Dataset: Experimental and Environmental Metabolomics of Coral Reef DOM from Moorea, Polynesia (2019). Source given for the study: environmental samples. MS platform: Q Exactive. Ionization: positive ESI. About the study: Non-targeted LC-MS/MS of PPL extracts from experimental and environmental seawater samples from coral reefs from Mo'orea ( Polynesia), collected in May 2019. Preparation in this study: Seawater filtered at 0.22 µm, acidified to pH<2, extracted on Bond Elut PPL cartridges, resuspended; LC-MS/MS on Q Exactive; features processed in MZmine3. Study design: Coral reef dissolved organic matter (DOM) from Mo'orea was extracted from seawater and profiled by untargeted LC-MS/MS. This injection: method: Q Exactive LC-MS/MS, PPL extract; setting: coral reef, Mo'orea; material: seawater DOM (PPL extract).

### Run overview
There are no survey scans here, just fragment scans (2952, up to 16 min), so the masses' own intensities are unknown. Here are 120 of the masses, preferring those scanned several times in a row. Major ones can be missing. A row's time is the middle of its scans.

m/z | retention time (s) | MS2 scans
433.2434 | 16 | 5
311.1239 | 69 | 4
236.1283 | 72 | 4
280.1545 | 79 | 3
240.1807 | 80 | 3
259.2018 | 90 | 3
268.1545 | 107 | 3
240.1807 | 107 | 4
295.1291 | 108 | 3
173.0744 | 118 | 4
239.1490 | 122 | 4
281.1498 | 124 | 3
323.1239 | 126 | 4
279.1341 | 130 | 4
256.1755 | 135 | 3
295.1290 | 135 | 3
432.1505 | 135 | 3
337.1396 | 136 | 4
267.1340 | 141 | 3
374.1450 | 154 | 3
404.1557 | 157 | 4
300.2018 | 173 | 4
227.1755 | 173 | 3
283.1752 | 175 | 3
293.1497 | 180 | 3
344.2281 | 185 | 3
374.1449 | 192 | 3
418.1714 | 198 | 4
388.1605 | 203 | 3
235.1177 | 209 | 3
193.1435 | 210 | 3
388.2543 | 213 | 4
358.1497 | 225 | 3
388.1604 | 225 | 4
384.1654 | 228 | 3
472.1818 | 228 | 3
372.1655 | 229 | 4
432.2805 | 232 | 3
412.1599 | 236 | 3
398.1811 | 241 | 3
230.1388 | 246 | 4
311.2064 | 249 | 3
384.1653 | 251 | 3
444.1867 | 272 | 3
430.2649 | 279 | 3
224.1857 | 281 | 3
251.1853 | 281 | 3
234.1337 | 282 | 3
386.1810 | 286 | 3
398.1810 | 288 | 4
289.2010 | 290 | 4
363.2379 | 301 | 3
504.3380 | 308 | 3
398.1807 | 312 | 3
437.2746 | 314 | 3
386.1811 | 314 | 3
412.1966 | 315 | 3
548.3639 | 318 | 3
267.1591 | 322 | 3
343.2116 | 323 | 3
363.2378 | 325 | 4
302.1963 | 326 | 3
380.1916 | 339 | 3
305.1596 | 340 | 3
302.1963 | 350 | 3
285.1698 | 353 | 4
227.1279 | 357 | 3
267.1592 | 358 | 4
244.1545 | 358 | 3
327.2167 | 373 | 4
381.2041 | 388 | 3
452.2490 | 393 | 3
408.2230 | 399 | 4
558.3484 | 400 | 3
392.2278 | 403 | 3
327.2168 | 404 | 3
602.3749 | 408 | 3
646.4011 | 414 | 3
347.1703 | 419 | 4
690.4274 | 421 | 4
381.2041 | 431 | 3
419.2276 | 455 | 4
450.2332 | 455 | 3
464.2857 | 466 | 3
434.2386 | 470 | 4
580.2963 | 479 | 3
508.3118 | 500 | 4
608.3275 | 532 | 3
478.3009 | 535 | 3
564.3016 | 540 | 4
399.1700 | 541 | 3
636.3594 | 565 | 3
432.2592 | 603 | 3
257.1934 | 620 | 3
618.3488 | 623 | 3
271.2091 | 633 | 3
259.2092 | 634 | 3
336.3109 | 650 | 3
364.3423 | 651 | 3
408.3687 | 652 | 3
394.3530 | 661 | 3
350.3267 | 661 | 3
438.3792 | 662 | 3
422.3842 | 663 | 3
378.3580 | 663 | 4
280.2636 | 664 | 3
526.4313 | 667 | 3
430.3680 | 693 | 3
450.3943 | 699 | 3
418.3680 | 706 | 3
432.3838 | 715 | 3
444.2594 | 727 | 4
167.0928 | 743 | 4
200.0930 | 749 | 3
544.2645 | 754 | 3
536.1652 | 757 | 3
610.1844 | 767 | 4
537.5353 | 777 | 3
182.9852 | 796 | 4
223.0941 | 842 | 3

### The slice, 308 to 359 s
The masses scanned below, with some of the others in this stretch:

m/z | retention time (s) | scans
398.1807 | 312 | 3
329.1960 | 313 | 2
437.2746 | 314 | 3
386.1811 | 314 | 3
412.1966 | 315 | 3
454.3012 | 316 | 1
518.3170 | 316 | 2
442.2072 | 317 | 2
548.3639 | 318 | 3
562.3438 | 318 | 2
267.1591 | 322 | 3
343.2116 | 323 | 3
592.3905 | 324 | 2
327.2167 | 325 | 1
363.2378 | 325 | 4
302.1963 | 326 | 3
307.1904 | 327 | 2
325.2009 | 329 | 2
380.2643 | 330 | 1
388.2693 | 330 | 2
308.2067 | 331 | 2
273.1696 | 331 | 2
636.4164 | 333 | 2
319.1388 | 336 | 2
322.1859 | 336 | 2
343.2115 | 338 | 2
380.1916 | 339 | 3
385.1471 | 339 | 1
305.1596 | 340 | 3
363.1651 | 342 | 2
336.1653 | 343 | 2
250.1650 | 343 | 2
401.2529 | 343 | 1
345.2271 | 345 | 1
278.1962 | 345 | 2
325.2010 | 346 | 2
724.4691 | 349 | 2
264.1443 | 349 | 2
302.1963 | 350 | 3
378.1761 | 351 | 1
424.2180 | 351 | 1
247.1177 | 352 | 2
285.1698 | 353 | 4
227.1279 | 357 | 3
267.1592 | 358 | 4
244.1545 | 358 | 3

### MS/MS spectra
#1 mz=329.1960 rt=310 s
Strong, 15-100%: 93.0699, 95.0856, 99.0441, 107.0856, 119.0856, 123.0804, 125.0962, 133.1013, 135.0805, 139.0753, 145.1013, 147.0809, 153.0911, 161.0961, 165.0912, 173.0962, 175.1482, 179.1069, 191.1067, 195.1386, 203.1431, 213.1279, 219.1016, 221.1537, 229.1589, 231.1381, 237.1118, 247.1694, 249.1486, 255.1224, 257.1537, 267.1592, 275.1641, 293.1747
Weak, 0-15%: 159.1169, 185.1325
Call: Likely formula C17H28O6 ([M+H]+, ion C17H29O6+).
Peaks:
293.1747 C17H25O4+ (2 H2O lost)
275.1641 C17H23O3+ (3 H2O lost)
267.1592 C15H23O4+ (C2H6O2 lost)
257.1537 C17H21O2+
255.1224 C13H19O5+ (C4H10O lost)
249.1486 C15H21O3+
247.1694 C16H23O2+
231.1381 C15H19O2+
229.1589 C16H21O+
221.1537 C14H21O2+
213.1279 C15H17O+
203.1431 C14H19O+
195.1386 C12H19O2+
185.1325 C14H17+
179.1069 C11H15O2+
175.1482 C13H19+
173.0962 C12H13O+
165.0912 C10H13O2+
161.0961 C11H13O+
159.1169 C12H15+
153.0911 C9H13O2+
147.0809 C10H11O+
145.1013 C11H13+
139.0753 C8H11O2+
135.0805 C9H11O+
133.1013 C10H13+
125.0962 C8H13O+
123.0804 C8H11O+
119.0856 C9H11+
107.0856 C8H11+
99.0441 C5H7O2+
95.0856 C7H11+
93.0699 C7H9+

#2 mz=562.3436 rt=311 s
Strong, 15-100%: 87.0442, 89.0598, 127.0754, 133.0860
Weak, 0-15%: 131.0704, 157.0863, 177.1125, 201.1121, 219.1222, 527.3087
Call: Likely formula C24H48O13 ([M+NH4]+, ion C24H52NO13+).
Peaks:
201.1121 C10H17O4+
177.1125 C8H17O4+
157.0863 C8H13O3+
133.0860 C6H13O3+
131.0704 C6H11O3+
127.0754 C7H11O2+
89.0598 C4H9O2+
87.0442 C4H7O2+

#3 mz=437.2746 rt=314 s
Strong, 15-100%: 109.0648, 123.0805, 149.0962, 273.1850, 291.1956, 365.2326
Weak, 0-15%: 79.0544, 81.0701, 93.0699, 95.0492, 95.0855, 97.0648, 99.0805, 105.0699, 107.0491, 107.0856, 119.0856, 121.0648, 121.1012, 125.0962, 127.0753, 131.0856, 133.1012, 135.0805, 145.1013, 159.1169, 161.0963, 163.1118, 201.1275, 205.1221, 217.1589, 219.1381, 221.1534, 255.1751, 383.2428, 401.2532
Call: Likely formula C21H40O9 ([M+H]+, ion C21H41O9+).
Peaks:
401.2532 C21H37O7+ (2 H2O lost)
383.2428 C21H35O6+ (3 H2O lost)
365.2326 C21H33O5+
291.1956 C18H27O3+
273.1850 C18H25O2+
221.1534 C14H21O2+
219.1381 C14H19O2+
217.1589 C15H21O+
205.1221 C13H17O2+
201.1275 C14H17O+
163.1118 C11H15O+
161.0963 C11H13O+
159.1169 C12H15+
149.0962 C10H13O+
145.1013 C11H13+
135.0805 C9H11O+
133.1012 C10H13+
131.0856 C10H11+
127.0753 C7H11O2+
125.0962 C8H13O+
123.0805 C8H11O+
121.1012 C9H13+
121.0648 C8H9O+
119.0856 C9H11+
109.0648 C7H9O+
107.0856 C8H11+
107.0491 C7H7O+
105.0699 C8H9+
99.0805 C6H11O+
97.0648 C6H9O+
95.0855 C7H11+
95.0492 C6H7O+
93.0699 C7H9+
81.0701 C6H9+
79.0544 C6H7+

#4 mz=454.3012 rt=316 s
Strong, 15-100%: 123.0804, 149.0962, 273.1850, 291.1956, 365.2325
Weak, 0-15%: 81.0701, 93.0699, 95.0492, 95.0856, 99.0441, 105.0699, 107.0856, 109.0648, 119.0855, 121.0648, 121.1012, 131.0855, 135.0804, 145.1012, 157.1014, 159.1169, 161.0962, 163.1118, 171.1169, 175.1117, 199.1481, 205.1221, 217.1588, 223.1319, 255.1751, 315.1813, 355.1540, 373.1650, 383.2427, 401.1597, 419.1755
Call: Appears at about the same time as scan 3, and the two masses fit one molecule, C21H40O9, as [M+H]+ there and [M+NH4]+ here. The ion is then C21H44NO9+.
Peaks:
383.2427 C21H35O6+
365.2325 C21H33O5+
291.1956 C18H27O3+
217.1588 C15H21O+
205.1221 C13H17O2+
175.1117 C12H15O+
163.1118 C11H15O+
161.0962 C11H13O+
159.1169 C12H15+
157.1014 C12H13+
149.0962 C10H13O+
145.1012 C11H13+
131.0855 C10H11+
123.0804 C8H11O+
121.0648 C8H9O+
119.0855 C9H11+
109.0648 C7H9O+
107.0856 C8H11+
105.0699 C8H9+
99.0441 C5H7O2+
95.0492 C6H7O+
93.0699 C7H9+
81.0701 C6H9+

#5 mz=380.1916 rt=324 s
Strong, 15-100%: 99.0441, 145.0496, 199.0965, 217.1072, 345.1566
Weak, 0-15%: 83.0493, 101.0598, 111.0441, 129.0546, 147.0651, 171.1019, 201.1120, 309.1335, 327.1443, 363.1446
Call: Likely formula C16H26O9 ([M+NH4]+, ion C16H30NO9+).
Peaks:
327.1443 C16H23O7+ (2 H2O + NH3 lost)
309.1335 C16H21O6+
217.1072 C10H17O5+
201.1120 C10H17O4+
199.0965 C10H15O4+
147.0651 C6H11O4+
145.0496 C6H9O4+
111.0441 C6H7O2+
101.0598 C5H9O2+
99.0441 C5H7O2+

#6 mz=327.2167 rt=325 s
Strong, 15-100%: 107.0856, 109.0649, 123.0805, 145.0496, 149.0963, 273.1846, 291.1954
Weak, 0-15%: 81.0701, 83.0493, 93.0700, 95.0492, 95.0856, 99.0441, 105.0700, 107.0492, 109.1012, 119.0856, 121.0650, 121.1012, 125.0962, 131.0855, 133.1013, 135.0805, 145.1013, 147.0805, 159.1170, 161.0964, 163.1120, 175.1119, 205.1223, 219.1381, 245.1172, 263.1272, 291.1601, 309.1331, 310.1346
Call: Likely formula C18H30O5 ([M+H]+, ion C18H31O5+).
Peaks:
291.1954 C18H27O3+ (2 H2O lost)
273.1846 C18H25O2+ (3 H2O lost)
175.1119 C12H15O+
163.1120 C11H15O+
161.0964 C11H13O+
159.1170 C12H15+
149.0963 C10H13O+
147.0805 C10H11O+
145.1013 C11H13+
145.0496 C6H9O4+
135.0805 C9H11O+
133.1013 C10H13+
131.0855 C10H11+
125.0962 C8H13O+
123.0805 C8H11O+
121.1012 C9H13+
121.0650 C8H9O+
119.0856 C9H11+
109.1012 C8H13+
109.0649 C7H9O+
107.0856 C8H11+
107.0492 C7H7O+
105.0700 C8H9+
99.0441 C5H7O2+
95.0856 C7H11+
95.0492 C6H7O+
93.0700 C7H9+
83.0493 C5H7O+
81.0701 C6H9+

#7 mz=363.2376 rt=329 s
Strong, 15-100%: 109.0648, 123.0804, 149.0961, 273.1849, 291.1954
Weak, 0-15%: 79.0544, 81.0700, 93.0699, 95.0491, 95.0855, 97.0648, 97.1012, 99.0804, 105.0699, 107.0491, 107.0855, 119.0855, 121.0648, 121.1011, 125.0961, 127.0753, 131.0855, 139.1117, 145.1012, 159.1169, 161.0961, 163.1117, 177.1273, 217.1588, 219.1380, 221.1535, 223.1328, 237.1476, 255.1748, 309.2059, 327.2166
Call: Likely formula C18H34O7 ([M+H]+, ion C18H35O7+).
Peaks:
327.2166 C18H31O5+ (2 H2O lost)
309.2059 C18H29O4+ (3 H2O lost)
291.1954 C18H27O3+
273.1849 C18H25O2+
217.1588 C15H21O+
177.1273 C12H17O+
163.1117 C11H15O+
161.0961 C11H13O+
159.1169 C12H15+
149.0961 C10H13O+
145.1012 C11H13+
139.1117 C9H15O+
131.0855 C10H11+
127.0753 C7H11O2+
125.0961 C8H13O+
123.0804 C8H11O+
121.1011 C9H13+
121.0648 C8H9O+
119.0855 C9H11+
109.0648 C7H9O+
107.0855 C8H11+
107.0491 C7H7O+
105.0699 C8H9+
99.0804 C6H11O+
97.1012 C7H13+
97.0648 C6H9O+
95.0855 C7H11+
95.0491 C6H7O+
93.0699 C7H9+
81.0700 C6H9+
79.0544 C6H7+

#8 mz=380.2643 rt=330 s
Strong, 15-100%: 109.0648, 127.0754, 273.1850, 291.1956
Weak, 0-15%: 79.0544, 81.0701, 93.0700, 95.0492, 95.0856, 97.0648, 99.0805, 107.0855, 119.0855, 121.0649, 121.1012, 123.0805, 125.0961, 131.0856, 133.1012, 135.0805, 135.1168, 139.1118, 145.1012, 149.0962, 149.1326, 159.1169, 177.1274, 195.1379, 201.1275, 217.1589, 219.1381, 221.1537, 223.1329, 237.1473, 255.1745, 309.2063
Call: Comes out with scan 7, and the two masses fit one molecule, C18H34O7, as [M+H]+ there and [M+NH4]+ here. The ion is then C18H38NO7+.
Peaks:
309.2063 C18H29O4+
291.1956 C18H27O3+
201.1275 C14H17O+
195.1379 C12H19O2+
177.1274 C12H17O+
159.1169 C12H15+
149.0962 C10H13O+
145.1012 C11H13+
139.1118 C9H15O+
131.0856 C10H11+
127.0754 C7H11O2+
123.0805 C8H11O+
121.1012 C9H13+
121.0649 C8H9O+
109.0648 C7H9O+
107.0855 C8H11+
99.0805 C6H11O+
97.0648 C6H9O+
95.0856 C7H11+
95.0492 C6H7O+
93.0700 C7H9+
81.0701 C6H9+

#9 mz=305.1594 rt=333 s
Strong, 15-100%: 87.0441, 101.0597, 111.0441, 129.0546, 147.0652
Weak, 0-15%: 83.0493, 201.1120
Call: Likely formula C14H24O7 ([M+H]+, ion C14H25O7+).
Peaks:
201.1120 C10H17O4+
147.0652 C6H11O4+
111.0441 C6H7O2+
101.0597 C5H9O2+
87.0441 C4H7O2+
83.0493 C5H7O+

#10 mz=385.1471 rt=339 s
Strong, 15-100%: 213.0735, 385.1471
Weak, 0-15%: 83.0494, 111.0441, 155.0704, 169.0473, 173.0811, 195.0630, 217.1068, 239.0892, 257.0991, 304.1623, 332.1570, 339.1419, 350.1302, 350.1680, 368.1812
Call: This mass peaks at the same time as that of scan 5, and together they fit one molecule, C16H26O9, as [M+NH4]+ there and [M+Na]+ here. The ion is then C16H26NaO9+.
Candidates for C16H26O9 [M+Na]+, with the chance of each:
O=C(O)CCCCC(=O)OCCOC(=O)CCCCC(=O)OCCO (in silico) (0.19)
something else (0.81)
Peaks:
385.1471 C16H26NaO9+ precursor
257.0991 C10H18NaO6+
239.0892 C10H16NaO5+
217.1068 C10H17O5+
213.0735 C8H14NaO5+
195.0630 C8H12NaO4+
173.0811 C8H13O4+
169.0473 C6H10NaO4+
155.0704 C8H11O3+
111.0441 C6H7O2+

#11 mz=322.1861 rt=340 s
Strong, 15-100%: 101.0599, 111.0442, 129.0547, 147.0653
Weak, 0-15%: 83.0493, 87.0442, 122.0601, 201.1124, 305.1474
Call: Comes out with scan 9, and together they fit one molecule, C14H24O7, as [M+H]+ there and [M+NH4]+ here. The ion is then C14H28NO7+.
Peaks:
201.1124 C10H17O4+
147.0653 C6H11O4+
111.0442 C6H7O2+
101.0599 C5H9O2+
87.0442 C4H7O2+
83.0493 C5H7O+

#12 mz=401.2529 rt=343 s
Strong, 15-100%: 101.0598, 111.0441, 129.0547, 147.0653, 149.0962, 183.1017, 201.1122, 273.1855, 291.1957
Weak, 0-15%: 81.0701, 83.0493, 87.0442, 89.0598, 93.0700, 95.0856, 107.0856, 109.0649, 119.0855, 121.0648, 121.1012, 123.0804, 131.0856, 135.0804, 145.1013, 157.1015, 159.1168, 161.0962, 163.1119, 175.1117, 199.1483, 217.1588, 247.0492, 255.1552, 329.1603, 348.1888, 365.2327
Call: The ion is C21H37O7+.
Peaks:
365.2327 C21H33O5+ (2 H2O lost)
291.1957 C18H27O3+
273.1855 C18H25O2+
217.1588 C15H21O+
201.1122 C10H17O4+
183.1017 C10H15O3+
175.1117 C12H15O+
161.0962 C11H13O+
149.0962 C10H13O+
147.0653 C6H11O4+
145.1013 C11H13+
131.0856 C10H11+
123.0804 C8H11O+
121.1012 C9H13+
121.0648 C8H9O+
119.0855 C9H11+
111.0441 C6H7O2+
109.0649 C7H9O+
107.0856 C8H11+
101.0598 C5H9O2+
93.0700 C7H9+
89.0598 C4H9O2+
87.0442 C4H7O2+
83.0493 C5H7O+
81.0701 C6H9+

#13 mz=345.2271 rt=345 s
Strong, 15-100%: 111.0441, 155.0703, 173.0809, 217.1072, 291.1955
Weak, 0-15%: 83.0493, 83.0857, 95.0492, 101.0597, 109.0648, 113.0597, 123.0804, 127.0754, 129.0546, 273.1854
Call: Likely formula C18H32O6 ([M+H]+, ion C18H33O6+).
Peaks:
291.1955 C18H27O3+ (3 H2O lost)
273.1854 C18H25O2+
217.1072 C10H17O5+
173.0809 C8H13O4+
155.0703 C8H11O3+
127.0754 C7H11O2+
123.0804 C8H11O+
111.0441 C6H7O2+
109.0648 C7H9O+
101.0597 C5H9O2+
83.0857 C6H11+
83.0493 C5H7O+

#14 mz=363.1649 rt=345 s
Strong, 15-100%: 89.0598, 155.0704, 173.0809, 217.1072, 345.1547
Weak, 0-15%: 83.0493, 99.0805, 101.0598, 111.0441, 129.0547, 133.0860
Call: Tentatively O=C(O)CCCCC(=O)OCCOCCOC(=O)CCCCC(=O)O (C16H26O9, [M+H]+). Likely class: Carboxylic acids and derivatives.
Candidates for C16H26O9 [M+H]+, with the chance of each:
O=C(O)CCCCC(=O)OCCOCCOC(=O)CCCCC(=O)O (0.57)
something else (0.43)
Peaks:
345.1547 C16H25O8+ (H2O lost)
217.1072 C10H17O5+
173.0809 C8H13O4+
155.0704 C8H11O3+
133.0860 C6H13O3+
111.0441 C6H7O2+
89.0598 C4H9O2+
83.0493 C5H7O+

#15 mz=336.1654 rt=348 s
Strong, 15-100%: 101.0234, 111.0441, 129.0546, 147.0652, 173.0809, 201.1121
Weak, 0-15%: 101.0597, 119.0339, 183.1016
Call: The ion is C14H26NO8+.
Peaks:
201.1121 C10H17O4+
183.1016 C10H15O3+
173.0809 C8H13O4+
147.0652 C6H11O4+
119.0339 C4H7O4+
111.0441 C6H7O2+
101.0597 C5H9O2+
101.0234 C4H5O3+

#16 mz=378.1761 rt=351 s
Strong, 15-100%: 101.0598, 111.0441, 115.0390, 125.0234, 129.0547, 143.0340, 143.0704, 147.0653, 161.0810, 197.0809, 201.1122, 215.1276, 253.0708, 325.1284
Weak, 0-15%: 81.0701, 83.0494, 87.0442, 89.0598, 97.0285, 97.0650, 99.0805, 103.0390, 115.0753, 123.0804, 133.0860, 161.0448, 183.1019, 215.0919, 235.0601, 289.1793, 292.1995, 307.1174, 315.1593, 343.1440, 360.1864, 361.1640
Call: Best ion formula, uncertain: C16H28NO9+.
Peaks:
325.1284 C16H21O7+ (2 H2O + NH3 lost)
307.1174 C16H19O6+
215.1276 C11H19O4+
215.0919 C10H15O5+
201.1122 C10H17O4+
197.0809 C10H13O4+
183.1019 C10H15O3+
161.0810 C7H13O4+
161.0448 C6H9O5+
147.0653 C6H11O4+
143.0704 C7H11O3+
143.0340 C6H7O4+
133.0860 C6H13O3+
125.0234 C6H5O3+
123.0804 C8H11O+
115.0753 C6H11O2+
115.0390 C5H7O3+
111.0441 C6H7O2+
103.0390 C4H7O3+
101.0598 C5H9O2+
97.0650 C6H9O+
97.0285 C5H5O2+
89.0598 C4H9O2+
87.0442 C4H7O2+
83.0494 C5H7O+

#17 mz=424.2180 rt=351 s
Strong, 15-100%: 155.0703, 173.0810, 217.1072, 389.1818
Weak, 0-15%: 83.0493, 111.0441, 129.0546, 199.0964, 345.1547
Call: Likely formula C18H30O10 ([M+NH4]+, ion C18H34NO10+). Likely class: Carboxylic acids and derivatives.
Candidates for C18H30O10 [M+NH4]+, with the chance of each:
O=C(O)CCCCC(=O)OCCOCCOCCOC(=O)CCCCC(=O)O (0.30)
O=C(CCCCC(=O)OCCOC(=O)CCCCC(=O)OCCO)OCCO (0.05)
O=C(O)CCCCC(=O)OCCOCCOC(=O)CCCCC(=O)OCCO (in silico) (0.03)
something else (0.62)
Peaks:
389.1818 C18H29O9+ (H2O + NH3 lost)
345.1547 C16H25O8+
217.1072 C10H17O5+
199.0964 C10H15O4+
173.0810 C8H13O4+
155.0703 C8H11O3+
111.0441 C6H7O2+

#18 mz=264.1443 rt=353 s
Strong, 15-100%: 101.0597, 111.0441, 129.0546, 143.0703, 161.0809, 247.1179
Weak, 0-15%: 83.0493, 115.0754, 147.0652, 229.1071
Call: The ion is C11H22NO6+.
Peaks:
247.1179 C11H19O6+ (NH3 lost)
229.1071 C11H17O5+ (H2O + NH3 lost)
161.0809 C7H13O4+
147.0652 C6H11O4+
143.0703 C7H11O3+
115.0754 C6H11O2+
111.0441 C6H7O2+
101.0597 C5H9O2+

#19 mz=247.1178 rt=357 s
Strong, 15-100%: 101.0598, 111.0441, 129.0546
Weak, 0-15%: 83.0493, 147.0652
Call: Best ion formula, uncertain: C11H19O6+.
Peaks:
147.0652 C6H11O4+
111.0441 C6H7O2+
101.0598 C5H9O2+
83.0493 C5H7O+

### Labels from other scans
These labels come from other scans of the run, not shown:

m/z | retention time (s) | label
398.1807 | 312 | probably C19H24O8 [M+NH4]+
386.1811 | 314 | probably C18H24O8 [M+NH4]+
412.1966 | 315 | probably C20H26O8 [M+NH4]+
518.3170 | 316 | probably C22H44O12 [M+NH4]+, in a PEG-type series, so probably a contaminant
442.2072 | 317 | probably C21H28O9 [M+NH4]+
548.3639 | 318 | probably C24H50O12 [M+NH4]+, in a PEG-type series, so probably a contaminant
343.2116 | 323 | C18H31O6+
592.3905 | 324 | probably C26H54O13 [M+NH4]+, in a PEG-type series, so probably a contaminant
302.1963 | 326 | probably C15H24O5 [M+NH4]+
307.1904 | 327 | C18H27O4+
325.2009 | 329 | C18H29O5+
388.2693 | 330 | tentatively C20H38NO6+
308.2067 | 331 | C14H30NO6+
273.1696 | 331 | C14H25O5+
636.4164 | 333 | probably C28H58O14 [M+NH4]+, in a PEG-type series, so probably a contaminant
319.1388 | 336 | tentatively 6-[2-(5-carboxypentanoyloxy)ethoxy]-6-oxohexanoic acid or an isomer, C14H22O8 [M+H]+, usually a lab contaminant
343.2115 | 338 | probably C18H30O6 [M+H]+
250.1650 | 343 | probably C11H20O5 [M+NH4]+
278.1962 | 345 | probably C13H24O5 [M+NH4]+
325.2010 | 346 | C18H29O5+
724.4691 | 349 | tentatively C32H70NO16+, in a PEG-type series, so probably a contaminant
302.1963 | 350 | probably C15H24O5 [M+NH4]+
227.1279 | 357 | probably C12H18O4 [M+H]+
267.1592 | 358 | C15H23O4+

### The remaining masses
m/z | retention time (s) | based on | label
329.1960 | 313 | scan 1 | probably C17H28O6 [M+H]+
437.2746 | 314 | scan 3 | probably C21H40O9 [M+H]+
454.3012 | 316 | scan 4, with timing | probably [M+NH4]+ of the molecule that gives 437.2746 (C21H40O9)
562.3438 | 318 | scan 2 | probably C24H48O13 [M+NH4]+, in a PEG-type series, so probably a contaminant
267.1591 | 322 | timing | probably [M+H-H2O]+ of the molecule that gives 302.1963 (C15H24O5)
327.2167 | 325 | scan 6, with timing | probably [M+H-2H2O]+ of the molecule that gives 363.2378 (C18H34O7)
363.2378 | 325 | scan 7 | probably C18H34O7 [M+H]+
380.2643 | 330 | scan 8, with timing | probably [M+NH4]+ of the molecule that gives 363.2378 (C18H34O7)
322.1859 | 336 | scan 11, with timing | probably [M+NH4]+ of the molecule that gives 305.1596 (C14H24O7)
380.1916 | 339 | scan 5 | probably C16H26O9 [M+NH4]+
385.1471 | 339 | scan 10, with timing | probably [M+Na]+ of the molecule that gives 363.1651 (tentatively O=C(O)CCCCC(=O)OCCOCCOC(=O)CCCCC(=O)O), usually a lab contaminant
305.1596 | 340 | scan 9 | probably C14H24O7 [M+H]+
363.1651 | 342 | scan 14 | tentatively O=C(O)CCCCC(=O)OCCOCCOC(=O)CCCCC(=O)O, C16H26O9 [M+H]+, usually a lab contaminant
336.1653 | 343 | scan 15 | C14H26NO8+
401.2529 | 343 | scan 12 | C21H37O7+
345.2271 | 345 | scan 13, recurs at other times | probably C18H32O6 [M+H]+ (perhaps background, or a peak's tail)
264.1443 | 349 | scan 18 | C11H22NO6+
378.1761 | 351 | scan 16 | tentatively C16H28NO9+
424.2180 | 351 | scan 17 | probably C18H30O10 [M+NH4]+
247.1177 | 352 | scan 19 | tentatively C11H19O6+
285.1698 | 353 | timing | probably [M+H]+ of the molecule that gives 302.1963 (C15H24O5)
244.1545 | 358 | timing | probably [M+NH4]+ of the molecule that gives 227.1279 (C12H18O4)

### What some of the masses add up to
- At 314 s, 2 masses probably come from one molecule, C21H40O9: 437.2746 [M+H]+ and 454.3012 [M+NH4]+.
- At 325 s, 3 masses probably come from one molecule, C18H34O7: 363.2378 [M+H]+, 380.2643 [M+NH4]+ and 327.2167 [M+H-2H2O]+.
- At 326 s, 2 masses probably come from one molecule, C15H24O5: 302.1963 [M+NH4]+ and 267.1591 [M+H-H2O]+.
- At 340 s, 2 masses probably come from one molecule, C14H24O7: 305.1596 [M+H]+ and 322.1859 [M+NH4]+.
- At 342 s, 2 masses probably come from one molecule, tentatively O=C(O)CCCCC(=O)OCCOCCOC(=O)CCCCC(=O)O (C16H26O9), usually a lab contaminant: 363.1651 [M+H]+ and 385.1471 [M+Na]+.
- At 350 s, 2 masses probably come from one molecule, C15H24O5: 302.1963 [M+NH4]+ and 285.1698 [M+H]+.
- At 357 s, 2 masses probably come from one molecule, C12H18O4: 227.1279 [M+H]+ and 244.1545 [M+NH4]+.